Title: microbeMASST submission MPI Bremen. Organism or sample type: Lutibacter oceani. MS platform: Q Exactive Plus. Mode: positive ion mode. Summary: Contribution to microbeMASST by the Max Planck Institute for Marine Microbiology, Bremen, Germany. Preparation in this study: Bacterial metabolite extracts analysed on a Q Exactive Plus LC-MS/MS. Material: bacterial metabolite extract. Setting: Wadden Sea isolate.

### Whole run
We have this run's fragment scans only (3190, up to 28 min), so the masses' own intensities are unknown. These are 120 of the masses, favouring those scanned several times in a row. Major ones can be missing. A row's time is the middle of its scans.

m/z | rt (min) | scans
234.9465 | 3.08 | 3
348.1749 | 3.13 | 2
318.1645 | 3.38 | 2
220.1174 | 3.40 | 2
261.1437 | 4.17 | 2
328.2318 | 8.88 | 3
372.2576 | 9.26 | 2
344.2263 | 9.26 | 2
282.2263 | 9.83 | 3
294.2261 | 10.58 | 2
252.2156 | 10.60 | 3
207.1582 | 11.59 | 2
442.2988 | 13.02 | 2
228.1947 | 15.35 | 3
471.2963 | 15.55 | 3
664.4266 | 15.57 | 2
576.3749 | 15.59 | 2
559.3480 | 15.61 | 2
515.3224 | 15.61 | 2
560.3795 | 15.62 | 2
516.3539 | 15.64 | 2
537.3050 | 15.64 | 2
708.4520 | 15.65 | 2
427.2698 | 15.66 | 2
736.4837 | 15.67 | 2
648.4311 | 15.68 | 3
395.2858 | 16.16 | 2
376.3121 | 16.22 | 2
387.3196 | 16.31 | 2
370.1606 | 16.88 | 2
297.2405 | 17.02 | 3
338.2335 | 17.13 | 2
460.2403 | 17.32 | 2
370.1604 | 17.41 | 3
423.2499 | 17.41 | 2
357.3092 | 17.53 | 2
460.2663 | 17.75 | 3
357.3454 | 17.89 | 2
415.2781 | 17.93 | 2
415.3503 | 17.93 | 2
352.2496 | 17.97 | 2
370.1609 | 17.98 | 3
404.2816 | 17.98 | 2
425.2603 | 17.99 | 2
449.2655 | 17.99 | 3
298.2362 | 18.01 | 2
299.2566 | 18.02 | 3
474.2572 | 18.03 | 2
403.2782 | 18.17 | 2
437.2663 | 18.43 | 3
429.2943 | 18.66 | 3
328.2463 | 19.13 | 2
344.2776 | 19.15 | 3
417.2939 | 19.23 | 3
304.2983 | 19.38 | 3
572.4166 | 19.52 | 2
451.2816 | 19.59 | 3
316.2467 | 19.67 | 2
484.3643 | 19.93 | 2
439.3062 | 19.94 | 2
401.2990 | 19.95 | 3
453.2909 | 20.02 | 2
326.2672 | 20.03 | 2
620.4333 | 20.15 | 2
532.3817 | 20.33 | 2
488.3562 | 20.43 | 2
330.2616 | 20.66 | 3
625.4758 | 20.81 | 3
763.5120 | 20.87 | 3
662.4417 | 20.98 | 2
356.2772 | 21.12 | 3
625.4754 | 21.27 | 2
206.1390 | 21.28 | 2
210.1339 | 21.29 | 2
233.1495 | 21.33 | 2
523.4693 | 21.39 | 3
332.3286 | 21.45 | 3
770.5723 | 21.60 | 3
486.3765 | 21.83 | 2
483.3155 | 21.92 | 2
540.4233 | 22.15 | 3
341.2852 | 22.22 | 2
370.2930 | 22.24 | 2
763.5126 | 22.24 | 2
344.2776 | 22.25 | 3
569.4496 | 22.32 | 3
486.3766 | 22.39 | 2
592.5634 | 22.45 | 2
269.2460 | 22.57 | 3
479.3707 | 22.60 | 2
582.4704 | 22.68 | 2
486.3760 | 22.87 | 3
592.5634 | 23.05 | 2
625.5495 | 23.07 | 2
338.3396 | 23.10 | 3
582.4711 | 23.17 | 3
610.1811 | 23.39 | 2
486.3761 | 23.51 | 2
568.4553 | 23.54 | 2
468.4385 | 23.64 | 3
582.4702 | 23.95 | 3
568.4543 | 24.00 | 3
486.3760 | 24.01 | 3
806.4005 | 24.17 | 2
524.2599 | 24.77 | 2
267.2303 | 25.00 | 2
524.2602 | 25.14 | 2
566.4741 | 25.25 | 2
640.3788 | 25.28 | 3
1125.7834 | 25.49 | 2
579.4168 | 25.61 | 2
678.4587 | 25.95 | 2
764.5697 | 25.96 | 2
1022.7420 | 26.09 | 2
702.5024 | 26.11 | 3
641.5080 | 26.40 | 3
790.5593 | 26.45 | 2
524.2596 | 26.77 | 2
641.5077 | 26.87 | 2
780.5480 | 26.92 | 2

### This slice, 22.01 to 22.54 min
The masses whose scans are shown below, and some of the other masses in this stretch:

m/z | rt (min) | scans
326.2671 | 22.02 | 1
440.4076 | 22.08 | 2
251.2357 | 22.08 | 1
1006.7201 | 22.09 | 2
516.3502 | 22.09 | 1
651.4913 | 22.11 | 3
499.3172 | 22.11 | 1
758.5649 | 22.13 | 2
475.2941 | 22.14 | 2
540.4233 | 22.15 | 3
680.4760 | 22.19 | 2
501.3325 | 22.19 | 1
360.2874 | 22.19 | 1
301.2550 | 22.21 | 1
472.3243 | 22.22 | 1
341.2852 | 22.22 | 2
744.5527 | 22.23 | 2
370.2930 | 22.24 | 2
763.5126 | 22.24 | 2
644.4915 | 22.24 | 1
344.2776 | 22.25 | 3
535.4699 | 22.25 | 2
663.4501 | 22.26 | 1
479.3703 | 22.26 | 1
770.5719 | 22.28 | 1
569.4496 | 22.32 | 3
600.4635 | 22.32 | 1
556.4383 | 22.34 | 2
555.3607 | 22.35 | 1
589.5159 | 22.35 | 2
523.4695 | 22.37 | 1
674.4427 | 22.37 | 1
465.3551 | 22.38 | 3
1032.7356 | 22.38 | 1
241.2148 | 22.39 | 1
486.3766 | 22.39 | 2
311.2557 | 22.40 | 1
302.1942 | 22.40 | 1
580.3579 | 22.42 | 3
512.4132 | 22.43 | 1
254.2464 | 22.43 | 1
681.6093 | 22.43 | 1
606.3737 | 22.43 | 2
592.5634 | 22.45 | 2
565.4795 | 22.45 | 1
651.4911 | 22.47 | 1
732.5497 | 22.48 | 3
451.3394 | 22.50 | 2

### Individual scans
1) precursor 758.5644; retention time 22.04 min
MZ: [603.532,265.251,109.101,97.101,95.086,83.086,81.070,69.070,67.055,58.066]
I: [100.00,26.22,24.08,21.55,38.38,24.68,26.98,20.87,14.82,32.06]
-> Likely formula C42H80NO8P ([M+H]+, ion C42H81NO8P+).
Peaks:
- m/z 58.066 C3H8N+
- m/z 67.055 C5H7+
- m/z 69.070 C5H9+
- m/z 81.070 C6H9+
- m/z 83.086 C6H11+
- m/z 95.086 C7H11+
- m/z 97.101 C7H13+
- m/z 109.101 C8H13+
- m/z 265.251 C18H33O+
- m/z 603.532 C39H71O4+

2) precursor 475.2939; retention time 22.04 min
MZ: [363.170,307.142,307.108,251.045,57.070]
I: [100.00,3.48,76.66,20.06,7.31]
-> Tentatively bis(2,4-ditert-butylphenyl) hydrogen phosphate, CC(C)(C)c1ccc(OP(=O)(O)Oc2ccc(C(C)(C)C)cc2C(C)(C)C)c(C(C)(C)C)c1 (C28H43O4P, [M+H]+). Likely class: Organic phosphoric acids and derivatives.
Possible structures for C28H43O4P [M+H]+ (probability):
- bis(2,4-ditert-butylphenyl) hydrogen phosphate, CC(C)(C)c1ccc(OP(=O)(O)Oc2ccc(C(C)(C)C)cc2C(C)(C)C)c(C(C)(C)C)c1 (0.58)
- none of these (0.42)
Peaks:
- m/z 57.070 C4H9+
- m/z 251.045 C12H12O4P+
- m/z 307.108 C16H20O4P+
- m/z 363.170 C20H28O4P+

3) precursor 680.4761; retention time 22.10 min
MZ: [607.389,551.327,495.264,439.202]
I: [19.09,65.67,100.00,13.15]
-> Tentatively Tris(2,4-di-tert-butylphenyl)phosphate, CC(C)(C)c1ccc(OP(=O)(Oc2ccc(C(C)(C)C)cc2C(C)(C)C)Oc2ccc(C(C)(C)C)cc2C(C)(C)C)c(C(C)(C)C)c1 (C42H63O4P, [M+NH4]+).
Possible structures for C42H63O4P [M+NH4]+ (probability):
- Tris(2,4-di-tert-butylphenyl)phosphate, CC(C)(C)c1ccc(OP(=O)(Oc2ccc(C(C)(C)C)cc2C(C)(C)C)Oc2ccc(C(C)(C)C)cc2C(C)(C)C)c(C(C)(C)C)c1 (0.64)
- none of these (0.36)
Peaks:
- m/z 439.202 C26H32O4P+
- m/z 495.264 C30H40O4P+
- m/z 551.327 C34H48O4P+
- m/z 607.389 C38H56O4P+ loss of C4H11N

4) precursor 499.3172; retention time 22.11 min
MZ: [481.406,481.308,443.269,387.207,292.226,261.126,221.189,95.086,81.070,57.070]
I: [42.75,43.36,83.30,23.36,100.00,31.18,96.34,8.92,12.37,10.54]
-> Likely formula C26H46N2O5S ([M+H]+, ion C26H47N2O5S+).
Possible structures for C26H46N2O5S [M+H]+ (probability):
- CCCCCCCCCCC=C=CCC(=O)SCCNC(=O)CCNC(=O)C(O)C(C)(C)CO (0.42)
- CCCCCCCCCCC=C=CCC(=O)N(CCC(=O)NCCS)C(=O)C(O)C(C)(C)CO (0.06)
- none of these (0.52)
Peaks:
- m/z 57.070 C4H9+
- m/z 81.070 C6H9+
- m/z 95.086 C7H11+
- m/z 221.189 C15H25O+
- m/z 261.126 C11H21N2O3S+
- m/z 292.226 C18H30NO2+
- m/z 387.207 C19H33NO5S+•
- m/z 443.269 C23H41NO5S+•
- m/z 481.308 C26H45N2O4S+ loss of H2O

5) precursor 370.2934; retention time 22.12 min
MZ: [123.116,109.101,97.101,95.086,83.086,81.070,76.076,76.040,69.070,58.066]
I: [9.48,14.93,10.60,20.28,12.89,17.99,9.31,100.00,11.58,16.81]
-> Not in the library, but it fragments like 3-hydroxytetradecanoyl glycine (CCCCCCCCCCCC(O)CC(=O)NCC(=O)O) offset by +68.0626 = +C5H8. Formula C21H39NO4, [M+H]+. Treat the relationship as a lead only.
Peaks:
- m/z 69.070 C5H9+
- m/z 76.040 C2H6NO2+
- m/z 81.070 C6H9+
- m/z 83.086 C6H11+
- m/z 95.086 C7H11+
- m/z 97.101 C7H13+
- m/z 109.101 C8H13+
- m/z 123.116 C9H15+

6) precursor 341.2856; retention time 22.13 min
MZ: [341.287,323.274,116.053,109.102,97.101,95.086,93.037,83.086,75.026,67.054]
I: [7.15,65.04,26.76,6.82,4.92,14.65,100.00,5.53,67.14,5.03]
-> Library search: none. No formula scored well. Fragments with one fitting formula: 95.086 C7H11+, 83.086 C6H11+, 67.054 C5H7+.

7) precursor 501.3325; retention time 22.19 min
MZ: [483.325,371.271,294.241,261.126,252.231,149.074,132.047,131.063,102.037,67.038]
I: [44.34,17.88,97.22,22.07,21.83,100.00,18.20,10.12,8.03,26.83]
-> Tentative composition C26H49N2O5S+.
Peaks:
- m/z 102.037 C4H8NS+
- m/z 131.063 C5H11N2S+
- m/z 132.047 C5H10NOS+
- m/z 149.074 C5H13N2OS+
- m/z 252.231 C16H30NO+
- m/z 294.241 C18H32NO2+
- m/z 371.271 C20H39N2O2S+
- m/z 483.325 C26H47N2O4S+ loss of H2O

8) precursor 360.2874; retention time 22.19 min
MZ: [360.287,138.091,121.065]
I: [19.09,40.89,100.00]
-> Likely formula C23H37NO2 ([M+H]+, ion C23H38NO2+). Likely class: Phenols.
Peaks:
- m/z 121.065 C8H9O+
- m/z 138.091 C8H12NO+
- m/z 360.287 precursor

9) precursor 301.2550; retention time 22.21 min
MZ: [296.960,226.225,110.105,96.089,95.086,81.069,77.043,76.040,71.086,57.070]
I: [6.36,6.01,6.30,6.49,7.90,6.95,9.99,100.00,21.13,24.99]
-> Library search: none. No formula scored well. Fragments with one fitting formula: 95.086 C7H11+, 81.069 C6H9+, 76.040 C2H6NO2+, 71.086 C5H11+, 57.070 C4H9+.

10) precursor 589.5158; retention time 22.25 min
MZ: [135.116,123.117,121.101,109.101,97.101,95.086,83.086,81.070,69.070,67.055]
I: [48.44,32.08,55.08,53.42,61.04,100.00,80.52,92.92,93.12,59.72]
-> The ion is C38H69O4+.
Peaks:
- m/z 67.055 C5H7+
- m/z 69.070 C5H9+
- m/z 81.070 C6H9+
- m/z 83.086 C6H11+
- m/z 95.086 C7H11+
- m/z 97.101 C7H13+
- m/z 109.101 C8H13+
- m/z 121.101 C9H13+
- m/z 123.117 C9H15+
- m/z 135.116 C10H15+

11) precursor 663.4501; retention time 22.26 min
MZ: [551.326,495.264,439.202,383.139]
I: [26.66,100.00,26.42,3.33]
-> [M+H]+, C42H63O4P, CC(C)(C)c1ccc(OP(=O)(Oc2ccc(C(C)(C)C)cc2C(C)(C)C)Oc2ccc(C(C)(C)C)cc2C(C)(C)C)c(C(C)(C)C)c1, Tris(2,4-di-tert-butylphenyl)phosphate [level 2].
Peaks:
- m/z 383.139 C22H24O4P+
- m/z 439.202 C26H32O4P+
- m/z 495.264 C30H40O4P+
- m/z 551.326 C34H48O4P+

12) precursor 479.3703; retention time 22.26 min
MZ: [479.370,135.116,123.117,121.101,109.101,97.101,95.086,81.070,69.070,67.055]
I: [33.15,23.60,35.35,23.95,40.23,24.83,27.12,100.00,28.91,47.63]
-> The ion is C29H51O5+.
Peaks:
- m/z 67.055 C5H7+
- m/z 69.070 C5H9+
- m/z 81.070 C6H9+
- m/z 95.086 C7H11+
- m/z 97.101 C7H13+
- m/z 109.101 C8H13+
- m/z 121.101 C9H13+
- m/z 123.117 C9H15+
- m/z 135.116 C10H15+
- m/z 479.370 precursor

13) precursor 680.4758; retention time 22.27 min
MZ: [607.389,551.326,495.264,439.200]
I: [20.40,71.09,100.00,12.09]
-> The ion is C42H67NO4P+. This ion alone may not settle the call.
Peaks:
- m/z 495.264 C30H40O4P+
- m/z 551.326 C34H48O4P+
- m/z 607.389 C38H56O4P+ loss of C4H11N

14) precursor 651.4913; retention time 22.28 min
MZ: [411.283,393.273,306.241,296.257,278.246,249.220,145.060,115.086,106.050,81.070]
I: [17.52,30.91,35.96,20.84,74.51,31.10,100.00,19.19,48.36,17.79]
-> Likely formula C37H66N2O7 ([M+H]+, ion C37H67N2O7+).
Peaks:
- m/z 81.070 C6H9+
- m/z 106.050 C3H8NO3+
- m/z 115.086 C5H11N2O+
- m/z 145.060 C5H9N2O3+
- m/z 249.220 C17H29O+
- m/z 278.246 C18H32NO+
- m/z 296.257 C18H34NO2+
- m/z 306.241 C19H32NO2+
- m/z 393.273 C22H37N2O4+
- m/z 411.283 C22H39N2O5+

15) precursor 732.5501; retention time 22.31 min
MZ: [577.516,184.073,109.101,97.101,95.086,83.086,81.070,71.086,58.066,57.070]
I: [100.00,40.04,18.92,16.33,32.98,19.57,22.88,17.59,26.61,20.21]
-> Likely formula C40H78NO8P ([M+H]+, ion C40H79NO8P+).
Possible structures for C40H78NO8P [M+H]+ (probability):
- PE-NMe(18:0/16:1(9Z)), CCCCCCC=CCCCCCCCC(=O)OC(COC(=O)CCCCCCCCCCCCCCCCC)COP(=O)(O)OCCNC (0.19)
- PE-NMe(16:1(9Z)/18:0), CCCCCCC=CCCCCCCCC(=O)OCC(COP(=O)(O)OCCNC)OC(=O)CCCCCCCCCCCCCCCCC (0.16)
- none of these (0.65)
Peaks:
- m/z 57.070 C4H9+
- m/z 58.066 C3H8N+
- m/z 71.086 C5H11+
- m/z 81.070 C6H9+
- m/z 83.086 C6H11+
- m/z 95.086 C7H11+
- m/z 97.101 C7H13+
- m/z 109.101 C8H13+
- m/z 184.073 C5H15NO4P+
- m/z 577.516 C37H69O4+

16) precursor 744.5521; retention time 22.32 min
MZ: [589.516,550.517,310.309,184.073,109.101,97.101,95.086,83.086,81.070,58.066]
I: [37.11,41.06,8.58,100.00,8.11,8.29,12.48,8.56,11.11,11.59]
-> The ion is C41H79NO8P+.
Peaks:
- m/z 58.066 C3H8N+
- m/z 81.070 C6H9+
- m/z 83.086 C6H11+
- m/z 95.086 C7H11+
- m/z 97.101 C7H13+
- m/z 109.101 C8H13+
- m/z 184.073 C5H15NO4P+
- m/z 310.309 C20H40NO+
- m/z 550.517 C35H68NO3+
- m/z 589.516 C38H69O4+

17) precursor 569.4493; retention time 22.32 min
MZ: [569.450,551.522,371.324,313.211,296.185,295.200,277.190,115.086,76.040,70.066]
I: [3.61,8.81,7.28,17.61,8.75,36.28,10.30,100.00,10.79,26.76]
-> Likely formula C32H60N2O6 ([M+H]+, ion C32H61N2O6+).
Peaks:
- m/z 70.066 C4H8N+
- m/z 76.040 C2H6NO2+
- m/z 115.086 C5H11N2O+
- m/z 277.190 C16H25N2O2+
- m/z 296.185 C16H26NO4+
- m/z 313.211 C16H29N2O4+
- m/z 569.450 precursor

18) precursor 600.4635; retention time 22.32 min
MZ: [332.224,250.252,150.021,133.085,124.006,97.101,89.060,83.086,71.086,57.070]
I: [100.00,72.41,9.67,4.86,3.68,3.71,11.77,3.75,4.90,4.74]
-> The ion is C34H66NO5S+.
Possible structures (probability):
- Flavocristamide A, CC(C)CCCCCCCCCC=CC(O)C(CS(=O)(=O)O)NC(=O)CC(O)CCCCCCCCCCCC(C)C as [M+H-H2O]+ (0.19)
- CCCCCCCC=CCCCCCCCC(=O)NC(CS(=O)(=O)O)C(O)C=CCCCCCCCCCCCC as [M+H]+ (0.05)
- none of these (0.76)
Peaks:
- m/z 57.070 C4H9+
- m/z 71.086 C5H11+
- m/z 150.021 C4H8NO3S+
- m/z 250.252 C17H32N+
- m/z 332.224 C17H34NO3S+

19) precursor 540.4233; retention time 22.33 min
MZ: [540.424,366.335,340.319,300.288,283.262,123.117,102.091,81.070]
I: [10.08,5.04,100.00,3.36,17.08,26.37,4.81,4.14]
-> The ion is C31H58NO6+.
Peaks:
- m/z 81.070 C6H9+
- m/z 102.091 C5H12NO+
- m/z 123.117 C9H15+
- m/z 283.262 C18H35O2+
- m/z 340.319 C21H42NO2+
- m/z 366.335 C23H44NO2+
- m/z 540.424 precursor

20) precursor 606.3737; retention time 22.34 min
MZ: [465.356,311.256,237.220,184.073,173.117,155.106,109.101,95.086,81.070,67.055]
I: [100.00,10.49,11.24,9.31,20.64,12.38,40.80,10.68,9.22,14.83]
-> The ion is C30H57NO9P+.
Peaks:
- m/z 67.055 C5H7+
- m/z 81.070 C6H9+
- m/z 95.086 C7H11+
- m/z 109.101 C8H13+
- m/z 155.106 C9H15O2+
- m/z 173.117 C9H17O3+
- m/z 184.073 C5H15NO4P+
- m/z 237.220 C16H29O+
- m/z 311.256 C19H35O3+
- m/z 465.356 C28H49O5+

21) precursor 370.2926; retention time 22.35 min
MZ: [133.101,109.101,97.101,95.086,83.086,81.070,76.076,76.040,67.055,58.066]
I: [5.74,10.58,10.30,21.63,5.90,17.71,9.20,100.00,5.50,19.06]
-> The ion is C21H40NO4+. Likely class: Carboxylic acids and derivatives.
Peaks:
- m/z 58.066 C3H8N+
- m/z 67.055 C5H7+
- m/z 76.040 C2H6NO2+
- m/z 76.076 C3H10NO+
- m/z 81.070 C6H9+
- m/z 83.086 C6H11+
- m/z 95.086 C7H11+
- m/z 97.101 C7H13+
- m/z 109.101 C8H13+
- m/z 133.101 C10H13+

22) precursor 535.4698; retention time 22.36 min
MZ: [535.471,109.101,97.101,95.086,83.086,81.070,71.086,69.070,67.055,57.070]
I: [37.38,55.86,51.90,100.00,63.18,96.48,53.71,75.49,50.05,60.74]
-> The ion is C34H63O4+.
Peaks:
- m/z 57.070 C4H9+
- m/z 67.055 C5H7+
- m/z 69.070 C5H9+
- m/z 71.086 C5H11+
- m/z 81.070 C6H9+
- m/z 83.086 C6H11+
- m/z 95.086 C7H11+
- m/z 97.101 C7H13+
- m/z 109.101 C8H13+
- m/z 535.471 precursor

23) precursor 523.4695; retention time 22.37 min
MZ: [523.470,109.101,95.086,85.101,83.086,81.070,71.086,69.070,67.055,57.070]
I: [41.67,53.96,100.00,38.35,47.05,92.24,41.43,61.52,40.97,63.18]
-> Ion C33H63O4+; neutral C33H62O4, RDBE 3; structure open.
Peaks:
- m/z 57.070 C4H9+
- m/z 67.055 C5H7+
- m/z 69.070 C5H9+
- m/z 71.086 C5H11+
- m/z 81.070 C6H9+
- m/z 83.086 C6H11+
- m/z 85.101 C6H13+
- m/z 95.086 C7H11+
- m/z 109.101 C8H13+
- m/z 523.470 precursor

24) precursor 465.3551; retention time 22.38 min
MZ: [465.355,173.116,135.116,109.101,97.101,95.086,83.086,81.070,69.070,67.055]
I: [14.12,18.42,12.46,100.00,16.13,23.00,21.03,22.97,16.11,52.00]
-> Tentative composition C28H49O5+. Possibly formed in the source.
Peaks:
- m/z 67.055 C5H7+
- m/z 69.070 C5H9+
- m/z 81.070 C6H9+
- m/z 83.086 C6H11+
- m/z 95.086 C7H11+
- m/z 97.101 C7H13+
- m/z 109.101 C8H13+
- m/z 135.116 C10H15+
- m/z 173.116 C9H17O3+
- m/z 465.355 precursor

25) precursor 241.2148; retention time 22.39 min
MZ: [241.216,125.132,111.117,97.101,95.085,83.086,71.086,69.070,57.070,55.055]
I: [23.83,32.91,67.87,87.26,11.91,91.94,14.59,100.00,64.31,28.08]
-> The ion is C15H29O2+.
Peaks:
- m/z 55.055 C4H7+
- m/z 57.070 C4H9+
- m/z 69.070 C5H9+
- m/z 71.086 C5H11+
- m/z 83.086 C6H11+
- m/z 95.085 C7H11+
- m/z 97.101 C7H13+
- m/z 111.117 C8H15+
- m/z 125.132 C9H17+
- m/z 241.216 precursor

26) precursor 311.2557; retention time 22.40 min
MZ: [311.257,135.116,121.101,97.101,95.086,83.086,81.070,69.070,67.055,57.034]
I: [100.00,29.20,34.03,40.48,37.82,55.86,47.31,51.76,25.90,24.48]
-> The ion is C19H35O3+. Possibly formed in the source.
Peaks:
- m/z 57.034 C3H5O+
- m/z 67.055 C5H7+
- m/z 69.070 C5H9+
- m/z 81.070 C6H9+
- m/z 83.086 C6H11+
- m/z 95.086 C7H11+
- m/z 97.101 C7H13+
- m/z 121.101 C9H13+
- m/z 135.116 C10H15+
- m/z 311.257 precursor

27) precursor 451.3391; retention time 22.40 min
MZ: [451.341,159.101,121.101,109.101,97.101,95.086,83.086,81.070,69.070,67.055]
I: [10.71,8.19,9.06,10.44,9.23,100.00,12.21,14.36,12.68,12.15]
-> The ion is C27H47O5+.
Peaks:
- m/z 67.055 C5H7+
- m/z 69.070 C5H9+
- m/z 81.070 C6H9+
- m/z 83.086 C6H11+
- m/z 95.086 C7H11+
- m/z 97.101 C7H13+
- m/z 109.101 C8H13+
- m/z 121.101 C9H13+
- m/z 159.101 C8H15O3+
- m/z 451.341 precursor

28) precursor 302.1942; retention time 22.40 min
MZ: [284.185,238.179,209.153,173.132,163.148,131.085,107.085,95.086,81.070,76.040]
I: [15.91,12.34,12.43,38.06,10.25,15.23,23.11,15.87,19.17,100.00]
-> Likely formula C15H27NO5 ([M+H]+, ion C15H28NO5+). Likely class: Carboxylic acids and derivatives.
Possible structures for C15H27NO5 [M+H]+ (probability):
- O=C(O)CCCCCCCCCCCC(=O)NCC(=O)O (in silico) (0.19)
- none of these (0.81)
Peaks:
- m/z 76.040 C2H6NO2+
- m/z 81.070 C6H9+
- m/z 95.086 C7H11+
- m/z 107.085 C8H11+
- m/z 131.085 C10H11+
- m/z 163.148 C12H19+
- m/z 173.132 C13H17+
- m/z 209.153 C13H21O2+ loss of C2H7NO3
- m/z 238.179 C14H24NO2+ loss of CH2O2 + H2O
- m/z 284.185 C15H26NO4+ loss of H2O

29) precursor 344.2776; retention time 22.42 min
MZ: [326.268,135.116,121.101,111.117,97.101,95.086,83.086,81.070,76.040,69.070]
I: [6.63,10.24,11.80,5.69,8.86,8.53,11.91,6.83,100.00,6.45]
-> The ion is C19H38NO4+.
Peaks:
- m/z 69.070 C5H9+
- m/z 76.040 C2H6NO2+
- m/z 81.070 C6H9+
- m/z 83.086 C6H11+
- m/z 95.086 C7H11+
- m/z 97.101 C7H13+
- m/z 111.117 C8H15+
- m/z 121.101 C9H13+
- m/z 135.116 C10H15+
- m/z 326.268 C19H36NO3+ loss of H2O

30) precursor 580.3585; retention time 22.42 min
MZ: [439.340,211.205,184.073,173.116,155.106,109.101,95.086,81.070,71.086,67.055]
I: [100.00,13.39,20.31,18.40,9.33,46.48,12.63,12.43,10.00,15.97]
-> The ion is C28H55NO9P+. Likely class: Glycerophospholipids.
Peaks:
- m/z 67.055 C5H7+
- m/z 71.086 C5H11+
- m/z 81.070 C6H9+
- m/z 95.086 C7H11+
- m/z 109.101 C8H13+
- m/z 155.106 C9H15O2+
- m/z 173.116 C9H17O3+
- m/z 184.073 C5H15NO4P+
- m/z 211.205 C14H27O+
- m/z 439.340 C26H47O5+

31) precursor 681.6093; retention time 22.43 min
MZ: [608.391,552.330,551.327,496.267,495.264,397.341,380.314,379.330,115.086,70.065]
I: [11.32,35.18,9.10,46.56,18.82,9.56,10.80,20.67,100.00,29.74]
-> Likely formula C41H80N2O5 ([M+H]+, ion C41H81N2O5+). Likely class: Carboxylic acids and derivatives.
Possible structures for C41H80N2O5 [M+H]+ (probability):
- CCCCCCCCCCCCCCCCCC(=O)OC(CCCCCCCCCCCCCCC)CC(=O)NC(CCCN)C(=O)O (0.43)
- CCCCCCCCCCCCCCCCCC(=O)OC(CCCCCCCCC)CCCCCCCC(=O)NC(CCCN)C(=O)O (0.06)
- none of these (0.51)
Peaks:
- m/z 70.065 C4H8N+
- m/z 115.086 C5H11N2O+
- m/z 379.330 C23H43N2O2+
- m/z 380.314 C23H42NO3+
- m/z 397.341 C23H45N2O3+

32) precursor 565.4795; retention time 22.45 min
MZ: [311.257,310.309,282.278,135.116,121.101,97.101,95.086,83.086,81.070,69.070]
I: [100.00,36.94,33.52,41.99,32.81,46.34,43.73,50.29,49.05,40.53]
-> Likely formula C35H64O5 ([M+H]+, ion C35H65O5+).
Peaks:
- m/z 69.070 C5H9+
- m/z 81.070 C6H9+
- m/z 83.086 C6H11+
- m/z 95.086 C7H11+
- m/z 97.101 C7H13+
- m/z 121.101 C9H13+
- m/z 135.116 C10H15+
- m/z 311.257 C19H35O3+

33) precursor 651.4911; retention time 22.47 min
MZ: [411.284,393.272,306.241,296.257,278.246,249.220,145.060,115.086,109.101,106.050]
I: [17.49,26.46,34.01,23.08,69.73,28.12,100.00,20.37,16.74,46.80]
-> Likely formula C37H66N2O7 ([M+H]+, ion C37H67N2O7+).
Peaks:
- m/z 106.050 C3H8NO3+
- m/z 109.101 C8H13+
- m/z 115.086 C5H11N2O+
- m/z 145.060 C5H9N2O3+
- m/z 249.220 C17H29O+
- m/z 278.246 C18H32NO+
- m/z 296.257 C18H34NO2+
- m/z 306.241 C19H32NO2+
- m/z 393.272 C22H37N2O4+
- m/z 411.284 C22H39N2O5+

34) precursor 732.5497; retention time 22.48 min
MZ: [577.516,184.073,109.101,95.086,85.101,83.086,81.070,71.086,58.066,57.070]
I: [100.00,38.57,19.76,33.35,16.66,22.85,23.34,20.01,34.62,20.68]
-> Likely formula C40H78NO8P ([M+H]+, ion C40H79NO8P+).
Possible structures for C40H78NO8P [M+H]+ (probability):
- PE-NMe(18:0/16:1(9Z)), CCCCCCC=CCCCCCCCC(=O)OC(COC(=O)CCCCCCCCCCCCCCCCC)COP(=O)(O)OCCNC (0.19)
- PE-NMe(16:1(9Z)/18:0), CCCCCCC=CCCCCCCCC(=O)OCC(COP(=O)(O)OCCNC)OC(=O)CCCCCCCCCCCCCCCCC (0.16)
- none of these (0.65)
Peaks:
- m/z 57.070 C4H9+
- m/z 58.066 C3H8N+
- m/z 71.086 C5H11+
- m/z 81.070 C6H9+
- m/z 83.086 C6H11+
- m/z 85.101 C6H13+
- m/z 95.086 C7H11+
- m/z 109.101 C8H13+
- m/z 184.073 C5H15NO4P+
- m/z 577.516 C37H69O4+

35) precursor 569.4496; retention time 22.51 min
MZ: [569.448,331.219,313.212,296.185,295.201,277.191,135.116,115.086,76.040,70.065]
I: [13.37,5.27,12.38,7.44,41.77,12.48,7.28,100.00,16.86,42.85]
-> Likely formula C32H60N2O6 ([M+H]+, ion C32H61N2O6+).
Peaks:
- m/z 70.065 C4H8N+
- m/z 76.040 C2H6NO2+
- m/z 115.086 C5H11N2O+
- m/z 135.116 C10H15+
- m/z 277.191 C16H25N2O2+
- m/z 295.201 C16H27N2O3+
- m/z 296.185 C16H26NO4+
- m/z 313.212 C16H29N2O4+
- m/z 569.448 precursor

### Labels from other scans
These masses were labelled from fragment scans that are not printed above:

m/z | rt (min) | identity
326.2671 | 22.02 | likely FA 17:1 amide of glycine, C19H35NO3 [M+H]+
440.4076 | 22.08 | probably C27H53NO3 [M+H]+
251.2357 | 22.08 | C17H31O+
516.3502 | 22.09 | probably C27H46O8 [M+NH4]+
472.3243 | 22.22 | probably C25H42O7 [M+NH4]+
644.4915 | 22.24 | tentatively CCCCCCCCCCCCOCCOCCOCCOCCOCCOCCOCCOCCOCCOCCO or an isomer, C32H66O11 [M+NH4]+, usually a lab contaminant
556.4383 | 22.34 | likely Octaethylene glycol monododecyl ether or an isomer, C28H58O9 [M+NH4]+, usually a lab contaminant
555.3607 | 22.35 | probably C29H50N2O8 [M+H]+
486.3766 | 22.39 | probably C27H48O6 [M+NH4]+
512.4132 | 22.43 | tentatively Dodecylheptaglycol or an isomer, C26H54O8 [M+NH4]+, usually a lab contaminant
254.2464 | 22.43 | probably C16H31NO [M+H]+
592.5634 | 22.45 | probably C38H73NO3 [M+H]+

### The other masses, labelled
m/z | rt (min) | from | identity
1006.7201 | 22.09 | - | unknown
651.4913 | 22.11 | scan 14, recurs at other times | probably C37H66N2O7 [M+H]+ (perhaps background, or a peak's tail)
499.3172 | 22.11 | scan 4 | probably C26H46N2O5S [M+H]+
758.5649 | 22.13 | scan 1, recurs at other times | probably C42H80NO8P [M+H]+ (perhaps background, or a peak's tail)
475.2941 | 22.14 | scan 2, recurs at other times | tentatively bis(2,4-ditert-butylphenyl) hydrogen phosphate, C28H43O4P [M+H]+, usually a lab contaminant (perhaps background, or a peak's tail)
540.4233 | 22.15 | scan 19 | C31H58NO6+
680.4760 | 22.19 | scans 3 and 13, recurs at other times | tentatively Tris(2,4-di-tert-butylphenyl)phosphate, C42H63O4P [M+NH4]+, usually a lab contaminant (perhaps background, or a peak's tail)
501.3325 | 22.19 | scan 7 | tentatively C26H49N2O5S+
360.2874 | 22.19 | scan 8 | probably C23H37NO2 [M+H]+
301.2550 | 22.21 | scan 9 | unknown
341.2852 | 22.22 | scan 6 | unknown
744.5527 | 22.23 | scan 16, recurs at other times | C41H79NO8P+ (perhaps background, or a peak's tail)
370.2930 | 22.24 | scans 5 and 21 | probably C21H39NO4 [M+H]+
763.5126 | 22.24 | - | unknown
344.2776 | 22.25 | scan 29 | C19H38NO4+
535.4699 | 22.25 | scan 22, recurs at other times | C34H63O4+ (perhaps background, or a peak's tail)
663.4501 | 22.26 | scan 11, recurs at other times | putatively Tris(2,4-di-tert-butylphenyl)phosphate, C42H63O4P [M+H]+, usually a lab contaminant (perhaps background, or a peak's tail)
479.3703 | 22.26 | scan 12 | C29H51O5+
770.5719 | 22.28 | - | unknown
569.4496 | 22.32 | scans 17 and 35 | probably C32H60N2O6 [M+H]+
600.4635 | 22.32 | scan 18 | C34H66NO5S+, in a PEG-type series, so probably a contaminant
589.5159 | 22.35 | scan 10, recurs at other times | C38H69O4+ (perhaps background, or a peak's tail)
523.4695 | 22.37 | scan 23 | C33H63O4+
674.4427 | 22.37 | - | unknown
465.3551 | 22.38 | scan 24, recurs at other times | tentatively C28H49O5+ (perhaps background, or a peak's tail)
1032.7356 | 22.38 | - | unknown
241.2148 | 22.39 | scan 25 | C15H29O2+
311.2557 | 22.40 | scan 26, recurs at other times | C19H35O3+ (perhaps background, or a peak's tail)
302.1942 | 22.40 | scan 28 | probably C15H27NO5 [M+H]+
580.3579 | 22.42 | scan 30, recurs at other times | C28H55NO9P+ (perhaps background, or a peak's tail)
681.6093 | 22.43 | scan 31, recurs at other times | probably C41H80N2O5 [M+H]+ (perhaps background, or a peak's tail)
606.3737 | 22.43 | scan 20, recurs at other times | C30H57NO9P+ (perhaps background, or a peak's tail)
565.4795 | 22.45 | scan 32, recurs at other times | probably C35H64O5 [M+H]+ (perhaps background, or a peak's tail)
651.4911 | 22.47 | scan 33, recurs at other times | probably C37H66N2O7 [M+H]+ (perhaps background, or a peak's tail)
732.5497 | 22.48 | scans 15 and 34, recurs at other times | probably C40H78NO8P [M+H]+ (perhaps background, or a peak's tail)
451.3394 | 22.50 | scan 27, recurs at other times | C27H47O5+ (perhaps background, or a peak's tail)